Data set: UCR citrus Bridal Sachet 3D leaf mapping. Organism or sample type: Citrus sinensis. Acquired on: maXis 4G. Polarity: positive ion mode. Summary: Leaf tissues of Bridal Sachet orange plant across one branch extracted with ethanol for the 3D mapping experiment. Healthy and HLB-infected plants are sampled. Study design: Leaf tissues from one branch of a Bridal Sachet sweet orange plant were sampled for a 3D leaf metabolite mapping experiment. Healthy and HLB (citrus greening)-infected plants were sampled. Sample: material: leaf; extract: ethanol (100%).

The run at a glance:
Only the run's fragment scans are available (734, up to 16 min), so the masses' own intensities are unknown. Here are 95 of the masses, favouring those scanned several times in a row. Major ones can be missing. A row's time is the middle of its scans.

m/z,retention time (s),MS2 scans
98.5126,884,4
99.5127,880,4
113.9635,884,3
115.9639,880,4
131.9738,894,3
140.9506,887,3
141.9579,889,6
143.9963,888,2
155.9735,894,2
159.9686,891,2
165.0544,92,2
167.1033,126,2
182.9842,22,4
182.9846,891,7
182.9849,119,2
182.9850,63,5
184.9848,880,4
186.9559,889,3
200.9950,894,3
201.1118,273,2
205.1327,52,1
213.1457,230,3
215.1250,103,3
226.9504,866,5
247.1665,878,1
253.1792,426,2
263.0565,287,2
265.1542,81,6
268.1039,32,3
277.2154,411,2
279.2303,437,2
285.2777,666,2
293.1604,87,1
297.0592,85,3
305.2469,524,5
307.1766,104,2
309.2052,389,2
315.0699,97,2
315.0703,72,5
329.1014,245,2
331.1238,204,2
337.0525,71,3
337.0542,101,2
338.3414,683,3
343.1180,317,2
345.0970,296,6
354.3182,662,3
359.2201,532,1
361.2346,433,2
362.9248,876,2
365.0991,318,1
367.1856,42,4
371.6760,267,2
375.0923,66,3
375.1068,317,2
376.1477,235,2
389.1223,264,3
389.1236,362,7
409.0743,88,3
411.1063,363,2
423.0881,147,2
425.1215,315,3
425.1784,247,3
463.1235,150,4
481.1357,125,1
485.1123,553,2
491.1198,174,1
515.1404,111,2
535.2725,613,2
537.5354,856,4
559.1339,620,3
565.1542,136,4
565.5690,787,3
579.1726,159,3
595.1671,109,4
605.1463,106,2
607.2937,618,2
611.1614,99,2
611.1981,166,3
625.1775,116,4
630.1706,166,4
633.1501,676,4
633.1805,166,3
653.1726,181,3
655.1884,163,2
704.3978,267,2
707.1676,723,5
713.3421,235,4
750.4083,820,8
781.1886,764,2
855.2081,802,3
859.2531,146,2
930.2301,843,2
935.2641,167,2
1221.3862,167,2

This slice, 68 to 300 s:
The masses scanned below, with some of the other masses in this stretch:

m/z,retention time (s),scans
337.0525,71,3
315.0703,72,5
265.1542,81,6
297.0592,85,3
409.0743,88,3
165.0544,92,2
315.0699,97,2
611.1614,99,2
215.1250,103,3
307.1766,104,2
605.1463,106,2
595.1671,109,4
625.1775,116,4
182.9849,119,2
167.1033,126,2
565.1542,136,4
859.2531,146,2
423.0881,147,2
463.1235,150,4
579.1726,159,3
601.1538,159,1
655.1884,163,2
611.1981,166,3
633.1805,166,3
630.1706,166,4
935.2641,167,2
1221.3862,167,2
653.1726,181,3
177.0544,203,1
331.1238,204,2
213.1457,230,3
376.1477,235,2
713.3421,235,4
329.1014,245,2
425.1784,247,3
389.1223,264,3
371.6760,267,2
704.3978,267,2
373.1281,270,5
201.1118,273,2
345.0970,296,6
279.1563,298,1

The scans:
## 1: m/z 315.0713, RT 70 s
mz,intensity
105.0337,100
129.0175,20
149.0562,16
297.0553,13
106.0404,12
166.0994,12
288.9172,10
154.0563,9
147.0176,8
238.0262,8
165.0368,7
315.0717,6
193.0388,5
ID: Ion formula C13H15O9+; adduct and structure open. Another ion of the same compound would help confirm this. (p = 0.97).
Peak formulas, by exact mass: m/z 315.0717 C13H15O9+ (precursor) | m/z 129.0175 C5H5O4+ | m/z 105.0337 C7H5O+

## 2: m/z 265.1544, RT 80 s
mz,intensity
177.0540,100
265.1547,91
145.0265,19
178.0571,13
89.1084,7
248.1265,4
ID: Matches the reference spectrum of Feruloylputrescine. Formula C14H20N2O3, ion [M+H]+, structure COc1cc(C=CC(=O)NCCCCN)ccc1O. Regioisomers cannot be ruled out by MS2. Belongs to Cinnamic acids and derivatives.
Peak formulas, by exact mass: m/z 265.1547 C14H21N2O3+ (precursor) | m/z 248.1265 C14H18NO3+ (loss of NH3) | m/z 177.0540 C10H9O3+ feruloyl acylium | m/z 145.0265 C9H5O2+ | m/z 89.1084 C4H13N2+

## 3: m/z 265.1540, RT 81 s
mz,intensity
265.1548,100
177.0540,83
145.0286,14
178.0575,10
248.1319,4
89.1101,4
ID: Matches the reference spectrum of Feruloylputrescine. Formula C14H20N2O3, ion [M+H]+, structure COc1cc(C=CC(=O)NCCCCN)ccc1O. Isomers are not excluded. Compound class: Cinnamic acids and derivatives.
Peak formulas, by exact mass: m/z 265.1548 C14H21N2O3+ (precursor) | m/z 177.0540 C10H9O3+ feruloyl acylium | m/z 145.0286 C9H5O2+

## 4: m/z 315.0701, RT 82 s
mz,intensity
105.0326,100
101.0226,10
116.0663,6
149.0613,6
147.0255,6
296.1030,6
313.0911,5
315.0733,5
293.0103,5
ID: Ion formula C13H15O9+; adduct and structure open. Another ion of the same compound would help confirm this. (p = 0.95).
Peak formulas, by exact mass: m/z 315.0733 C13H15O9+ (precursor) | m/z 105.0326 C7H5O+ | m/z 101.0226 C4H5O3+

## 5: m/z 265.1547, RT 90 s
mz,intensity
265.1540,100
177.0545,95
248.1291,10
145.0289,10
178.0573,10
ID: [M+H]+, C14H20N2O3, COc1cc(C=CC(=O)NCCCCN)ccc1O, Feruloylputrescine [level 2]. Class: Phenylpropanoids and polyketides > Cinnamic acids and derivatives.
Peak formulas, by exact mass: m/z 265.1540 C14H21N2O3+ (precursor) | m/z 248.1291 C14H18NO3+ (loss of NH3) | m/z 177.0545 C10H9O3+ feruloyl acylium | m/z 145.0289 C9H5O2+

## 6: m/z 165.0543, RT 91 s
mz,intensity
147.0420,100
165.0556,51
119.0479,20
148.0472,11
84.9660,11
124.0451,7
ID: Ion formula C9H9O3+; adduct and structure open. (p = 1.00). Class: Cinnamic acids and derivatives.
Peak formulas, by exact mass: m/z 165.0556 C9H9O3+ (precursor) | m/z 147.0420 C9H7O2+ (loss of H2O) | m/z 119.0479 C8H7O+ (loss of CH2O2)

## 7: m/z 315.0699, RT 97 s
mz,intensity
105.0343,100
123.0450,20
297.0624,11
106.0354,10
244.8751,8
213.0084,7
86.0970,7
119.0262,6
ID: Ion formula C13H15O9+; adduct and structure open. Another ion of the same compound would help confirm this. (p = 0.95).
Peak formulas, by exact mass: m/z 123.0450 C7H7O2+ | m/z 105.0343 C7H5O+

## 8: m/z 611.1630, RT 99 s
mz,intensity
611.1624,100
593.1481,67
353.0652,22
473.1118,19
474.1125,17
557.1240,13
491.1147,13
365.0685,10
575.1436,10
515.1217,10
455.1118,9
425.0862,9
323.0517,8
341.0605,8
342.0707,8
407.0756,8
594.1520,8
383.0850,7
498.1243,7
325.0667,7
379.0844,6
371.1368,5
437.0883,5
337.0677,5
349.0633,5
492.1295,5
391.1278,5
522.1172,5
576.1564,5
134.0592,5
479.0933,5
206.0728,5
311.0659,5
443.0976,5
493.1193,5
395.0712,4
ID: Ion formula C27H31O16+; adduct and structure open. (p = 0.97).
Peak formulas, by exact mass: m/z 611.1624 C27H31O16+ (precursor) | m/z 593.1481 C27H29O15+ (loss of H2O) | m/z 557.1240 C27H25O13+ (loss of 3 H2O) | m/z 493.1193 C19H25O15+ | m/z 491.1147 C23H23O12+ | m/z 479.0933 C25H19O10+ | m/z 473.1118 C16H25O16+ | m/z 437.0883 C16H21O14+ | m/z 379.0844 C14H19O12+ | m/z 365.0685 C13H17O12+ | m/z 353.0652 C19H13O7+ | m/z 349.0633 C9H17O14+ | m/z 337.0677 C19H13O6+ | m/z 323.0517 C18H11O6+

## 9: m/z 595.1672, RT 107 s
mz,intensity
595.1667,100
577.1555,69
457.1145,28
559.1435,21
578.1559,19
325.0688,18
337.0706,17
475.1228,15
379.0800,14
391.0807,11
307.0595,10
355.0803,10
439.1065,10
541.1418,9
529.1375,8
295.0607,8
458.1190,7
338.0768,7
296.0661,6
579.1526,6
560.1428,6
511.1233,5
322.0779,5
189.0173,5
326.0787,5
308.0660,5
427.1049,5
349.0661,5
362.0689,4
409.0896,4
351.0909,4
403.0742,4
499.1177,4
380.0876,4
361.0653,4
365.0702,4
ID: Tentative: Vicenin 2 (C27H30O15, [M+H]+), O=c1cc(-c2ccc(O)cc2)oc2c(C3OC(CO)C(O)C(O)C3O)c(O)c(C3OC(CO)C(O)C(O)C3O)c(O)c12, or a close isomer. Class: Phenylpropanoids and polyketides > Flavonoids.
Peak formulas, by exact mass: m/z 595.1667 C27H31O15+ (precursor) | m/z 577.1555 C27H29O14+ (loss of H2O) | m/z 559.1435 C27H27O13+ (loss of 2 H2O) | m/z 511.1233 C26H23O11+ | m/z 475.1228 C23H23O11+ | m/z 439.1065 C16H23O14+ | m/z 355.0803 C19H15O7+ | m/z 351.0909 C13H19O11+ | m/z 337.0706 C19H13O6+ | m/z 325.0688 C18H13O6+ | m/z 307.0595 C18H11O5+ | m/z 295.0607 C17H11O5+

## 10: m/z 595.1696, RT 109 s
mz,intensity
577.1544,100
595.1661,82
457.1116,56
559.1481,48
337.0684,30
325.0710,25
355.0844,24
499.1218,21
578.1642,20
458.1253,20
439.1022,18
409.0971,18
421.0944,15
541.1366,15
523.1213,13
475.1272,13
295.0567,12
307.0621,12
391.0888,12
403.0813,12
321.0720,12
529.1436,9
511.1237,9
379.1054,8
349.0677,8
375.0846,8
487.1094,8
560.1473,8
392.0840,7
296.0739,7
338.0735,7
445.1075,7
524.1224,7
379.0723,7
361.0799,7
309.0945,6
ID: Ion formula C27H31O15+; adduct and structure open. (p = 1.00).
Peak formulas, by exact mass: m/z 595.1661 C27H31O15+ (precursor) | m/z 577.1544 C27H29O14+ (loss of H2O) | m/z 541.1366 C27H25O12+ (loss of 3 H2O) | m/z 523.1213 C27H23O11+ | m/z 511.1237 C26H23O11+ | m/z 499.1218 C25H23O11+ | m/z 487.1094 C20H23O14+ | m/z 457.1116 C23H21O10+ | m/z 445.1075 C22H21O10+ | m/z 421.0944 C16H21O13+ | m/z 409.0971 C15H21O13+ | m/z 391.0888 C15H19O12+ | m/z 379.1054 C11H23O14+ | m/z 379.0723 C10H19O15+ | m/z 355.0844 C12H19O12+ | m/z 337.0684 C19H13O6+ | m/z 325.0710 C18H13O6+ | m/z 321.0720 C19H13O5+ | m/z 309.0945 C15H17O7+ | m/z 307.0621 C11H15O10+ | m/z 295.0567 C17H11O5+

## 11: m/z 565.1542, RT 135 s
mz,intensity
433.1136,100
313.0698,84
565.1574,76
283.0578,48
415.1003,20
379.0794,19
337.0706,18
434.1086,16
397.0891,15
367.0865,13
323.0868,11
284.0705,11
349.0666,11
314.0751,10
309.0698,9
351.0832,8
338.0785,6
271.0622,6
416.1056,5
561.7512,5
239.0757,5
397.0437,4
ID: Likely formula C26H28O14 ([M+H]+, ion C26H29O14+). (p = 0.93).
Chance of each structure for C26H28O14 [M+H]+: O=c1cc(-c2ccc(O)cc2)oc2c(C3OC(CO)C(O)C(O)C3OC3OCC(O)C(O)C3O)c(O)cc(O)c12 (0.33) | Isovitexin 2''-O-arabinoside, O=c1cc(-c2ccc(O)cc2)oc2cc(O)c(C3OC(CO)C(O)C(O)C3OC3OCC(O)C(O)C3O)c(O)c12 (0.13) | none of these (0.54)
Peak formulas, by exact mass: m/z 565.1574 C26H29O14+ (precursor) | m/z 433.1136 C21H21O10+ | m/z 415.1003 C21H19O9+ | m/z 397.0891 C21H17O8+ | m/z 367.0865 C13H19O12+ | m/z 351.0832 C20H15O6+ | m/z 337.0706 C19H13O6+ | m/z 313.0698 C17H13O6+ | m/z 283.0578 C16H11O5+ | m/z 239.0757 C8H15O8+

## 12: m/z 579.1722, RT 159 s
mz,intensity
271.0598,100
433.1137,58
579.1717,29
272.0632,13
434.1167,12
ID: Tentatively Isorhoifolin, CC1OC(OCC2OC(Oc3cc(O)c4c(=O)cc(-c5ccc(O)cc5)oc4c3)C(O)C(O)C2O)C(O)C(O)C1O or a related isomer (C27H30O14, [M+H]+). (p = 0.68).
Peak formulas, by exact mass: m/z 579.1717 C27H31O14+ (precursor) | m/z 433.1137 C21H21O10+ | m/z 271.0598 C15H11O5+

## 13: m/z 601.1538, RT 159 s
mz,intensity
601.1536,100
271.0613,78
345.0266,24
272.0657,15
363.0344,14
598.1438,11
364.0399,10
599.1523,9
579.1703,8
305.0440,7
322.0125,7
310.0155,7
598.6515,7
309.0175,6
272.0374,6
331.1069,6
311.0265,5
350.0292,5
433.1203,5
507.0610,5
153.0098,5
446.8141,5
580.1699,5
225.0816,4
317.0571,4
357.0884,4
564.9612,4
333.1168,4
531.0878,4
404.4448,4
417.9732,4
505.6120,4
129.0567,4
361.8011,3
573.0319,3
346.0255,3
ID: Comes out with scan 12, and the two masses fit one molecule, C27H30O14, as [M+H]+ there and [M+Na]+ here. So this ion is probably C27H30NaO14+.
Chance of each structure for C27H30O14 [M+Na]+: CC1OC(OCC2OC(Oc3cc(O)c4c(=O)c(O)c(-c5ccccc5)oc4c3)C(O)C(O)C2O)C(O)C(O)C1O (0.12) | CC1OC(OCC2OC(Oc3c(O)cc4oc(-c5ccccc5)cc(=O)c4c3O)C(O)C(O)C2O)C(O)C(O)C1O (0.07) | CC1OC(OCC2OC(Oc3ccc4oc(-c5ccc(O)cc5)cc(=O)c4c3O)C(O)C(O)C2O)C(O)C(O)C1O (0.06) | 7,3',4'-Trihydroxyflavone 7-rutinoside, CC1OC(OCC2OC(Oc3ccc4c(=O)cc(-c5ccc(O)c(O)c5)oc4c3)C(O)C(O)C2O)C(O)C(O)C1O (0.04) | none of these (0.71)
Peak formulas, by exact mass: m/z 601.1536 C27H30NaO14+ (precursor) | m/z 433.1203 C23H22NaO7+ | m/z 271.0613 C15H11O5+

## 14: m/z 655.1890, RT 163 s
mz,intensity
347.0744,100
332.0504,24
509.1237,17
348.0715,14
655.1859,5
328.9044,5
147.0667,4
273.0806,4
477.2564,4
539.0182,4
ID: Ion formula C29H35O17+; adduct and structure open. This scan alone may not settle the call. (p = 0.97).
Peak formulas, by exact mass: m/z 655.1859 C29H35O17+ (precursor) | m/z 509.1237 C23H25O13+ | m/z 347.0744 C17H15O8+ | m/z 273.0806 C8H17O10+

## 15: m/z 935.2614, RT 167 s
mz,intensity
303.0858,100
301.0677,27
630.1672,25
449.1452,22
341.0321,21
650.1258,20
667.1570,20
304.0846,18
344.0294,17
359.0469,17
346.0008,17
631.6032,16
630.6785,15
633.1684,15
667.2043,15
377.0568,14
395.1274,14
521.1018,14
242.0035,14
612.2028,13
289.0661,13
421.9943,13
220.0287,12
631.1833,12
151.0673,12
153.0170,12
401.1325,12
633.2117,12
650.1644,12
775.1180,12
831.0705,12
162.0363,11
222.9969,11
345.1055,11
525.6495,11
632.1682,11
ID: Ion formula C39H51O26+; adduct and structure open. This scan alone may not settle the call. (p = 0.93).
Peak formulas, by exact mass: m/z 775.1180 C30H31O24+ | m/z 667.2043 C27H39O19+ | m/z 667.1570 C22H35O23+ | m/z 631.1833 C27H35O17+ | m/z 401.1325 C32H17+ | m/z 395.1274 C26H19O4+ | m/z 341.0321 C10H13O13+ | m/z 303.0858 C16H15O6+ | m/z 301.0677 C16H13O6+ | m/z 153.0170 C7H5O4+

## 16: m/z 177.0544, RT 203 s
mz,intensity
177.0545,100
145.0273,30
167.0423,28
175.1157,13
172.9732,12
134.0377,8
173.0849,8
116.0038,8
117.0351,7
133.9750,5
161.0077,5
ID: Likely formula C10H8O3 ([M+H]+, ion C10H9O3+).

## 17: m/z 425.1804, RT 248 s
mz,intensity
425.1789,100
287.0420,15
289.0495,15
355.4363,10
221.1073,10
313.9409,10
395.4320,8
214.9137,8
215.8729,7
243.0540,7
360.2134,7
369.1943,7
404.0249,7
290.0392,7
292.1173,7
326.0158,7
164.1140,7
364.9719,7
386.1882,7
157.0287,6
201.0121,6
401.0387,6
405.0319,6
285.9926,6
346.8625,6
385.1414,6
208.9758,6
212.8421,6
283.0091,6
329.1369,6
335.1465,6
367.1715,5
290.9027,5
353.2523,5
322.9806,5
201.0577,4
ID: Ion formula C19H30NaO9+; adduct and structure open. This scan alone may not settle the call.

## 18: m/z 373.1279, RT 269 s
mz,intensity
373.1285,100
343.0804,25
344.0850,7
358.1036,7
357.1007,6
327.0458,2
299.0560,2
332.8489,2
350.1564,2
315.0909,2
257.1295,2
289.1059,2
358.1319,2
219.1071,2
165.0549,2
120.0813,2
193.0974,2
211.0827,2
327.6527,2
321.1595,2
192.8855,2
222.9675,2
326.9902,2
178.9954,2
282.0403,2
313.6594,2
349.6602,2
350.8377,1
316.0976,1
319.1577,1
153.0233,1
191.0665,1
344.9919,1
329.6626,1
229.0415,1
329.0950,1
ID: Likely formula C20H20O7 ([M+H]+, ion C20H21O7+). (p = 0.80).
Peak formulas, by exact mass: m/z 373.1285 C20H21O7+ (precursor) | m/z 343.0804 C18H15O7+ (loss of C2H6) | m/z 299.0560 C16H11O6+ (loss of C4H10O) | m/z 289.1059 C16H17O5+ (loss of C4H4O2) | m/z 165.0549 C9H9O3+

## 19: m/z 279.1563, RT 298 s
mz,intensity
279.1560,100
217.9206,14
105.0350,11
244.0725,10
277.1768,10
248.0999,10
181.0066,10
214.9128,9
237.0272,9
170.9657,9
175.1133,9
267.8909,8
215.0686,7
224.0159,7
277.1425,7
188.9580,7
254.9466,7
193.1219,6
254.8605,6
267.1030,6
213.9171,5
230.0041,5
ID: Ion formula probably C14H24NaO4+. Another ion of the same compound would help confirm this.

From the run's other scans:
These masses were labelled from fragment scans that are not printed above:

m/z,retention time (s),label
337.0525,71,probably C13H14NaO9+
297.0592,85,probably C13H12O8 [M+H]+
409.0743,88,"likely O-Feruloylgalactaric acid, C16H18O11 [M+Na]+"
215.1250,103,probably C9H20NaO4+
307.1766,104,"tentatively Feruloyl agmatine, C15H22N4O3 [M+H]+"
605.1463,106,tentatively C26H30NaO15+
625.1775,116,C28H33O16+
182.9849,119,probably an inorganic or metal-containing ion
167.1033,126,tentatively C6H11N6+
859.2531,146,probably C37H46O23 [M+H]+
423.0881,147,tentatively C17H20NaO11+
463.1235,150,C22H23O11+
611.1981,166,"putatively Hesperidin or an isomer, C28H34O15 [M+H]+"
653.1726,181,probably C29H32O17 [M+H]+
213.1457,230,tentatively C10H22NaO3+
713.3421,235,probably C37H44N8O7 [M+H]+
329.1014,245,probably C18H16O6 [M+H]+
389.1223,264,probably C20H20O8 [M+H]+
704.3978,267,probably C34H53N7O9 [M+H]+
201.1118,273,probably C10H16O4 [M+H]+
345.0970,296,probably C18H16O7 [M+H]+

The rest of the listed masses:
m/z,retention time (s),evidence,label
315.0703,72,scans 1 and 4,probably C13H15O9+
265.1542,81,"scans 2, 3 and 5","putatively Feruloylputrescine, C14H20N2O3 [M+H]+"
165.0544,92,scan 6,C9H9O3+
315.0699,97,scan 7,probably C13H15O9+
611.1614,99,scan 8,C27H31O16+
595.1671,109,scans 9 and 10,"tentatively Vicenin 2 or an isomer, C27H30O15 [M+H]+"
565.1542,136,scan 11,probably C26H28O14 [M+H]+
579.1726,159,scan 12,"tentatively Isorhoifolin or an isomer, C27H30O14 [M+H]+"
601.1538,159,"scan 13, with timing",probably [M+Na]+ of the molecule that gives 579.1726 (tentatively Isorhoifolin or an isomer)
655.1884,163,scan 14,probably C29H35O17+
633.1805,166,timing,probably [M+Na]+ of the molecule that gives 611.1981 (putatively Hesperidin or an isomer)
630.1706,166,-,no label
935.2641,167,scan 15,probably C39H51O26+
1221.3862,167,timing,probably [2M+H]+ of the molecule that gives 611.1981 (putatively Hesperidin or an isomer)
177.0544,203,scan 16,probably C10H8O3 [M+H]+
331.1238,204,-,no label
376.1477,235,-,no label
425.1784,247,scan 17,probably C19H30NaO9+
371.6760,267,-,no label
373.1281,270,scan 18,probably C20H20O7 [M+H]+
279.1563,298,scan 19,tentatively C14H24NaO4+

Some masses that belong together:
- At 159 s, 2 masses probably come from one molecule, tentatively Isorhoifolin or an isomer (C27H30O14): 579.1726 [M+H]+ and 601.1538 [M+Na]+.
- At 166 s, 3 masses probably come from one molecule, putatively Hesperidin or an isomer (C28H34O15): 611.1981 [M+H]+, 633.1805 [M+Na]+ and 1221.3862 [2M+H]+.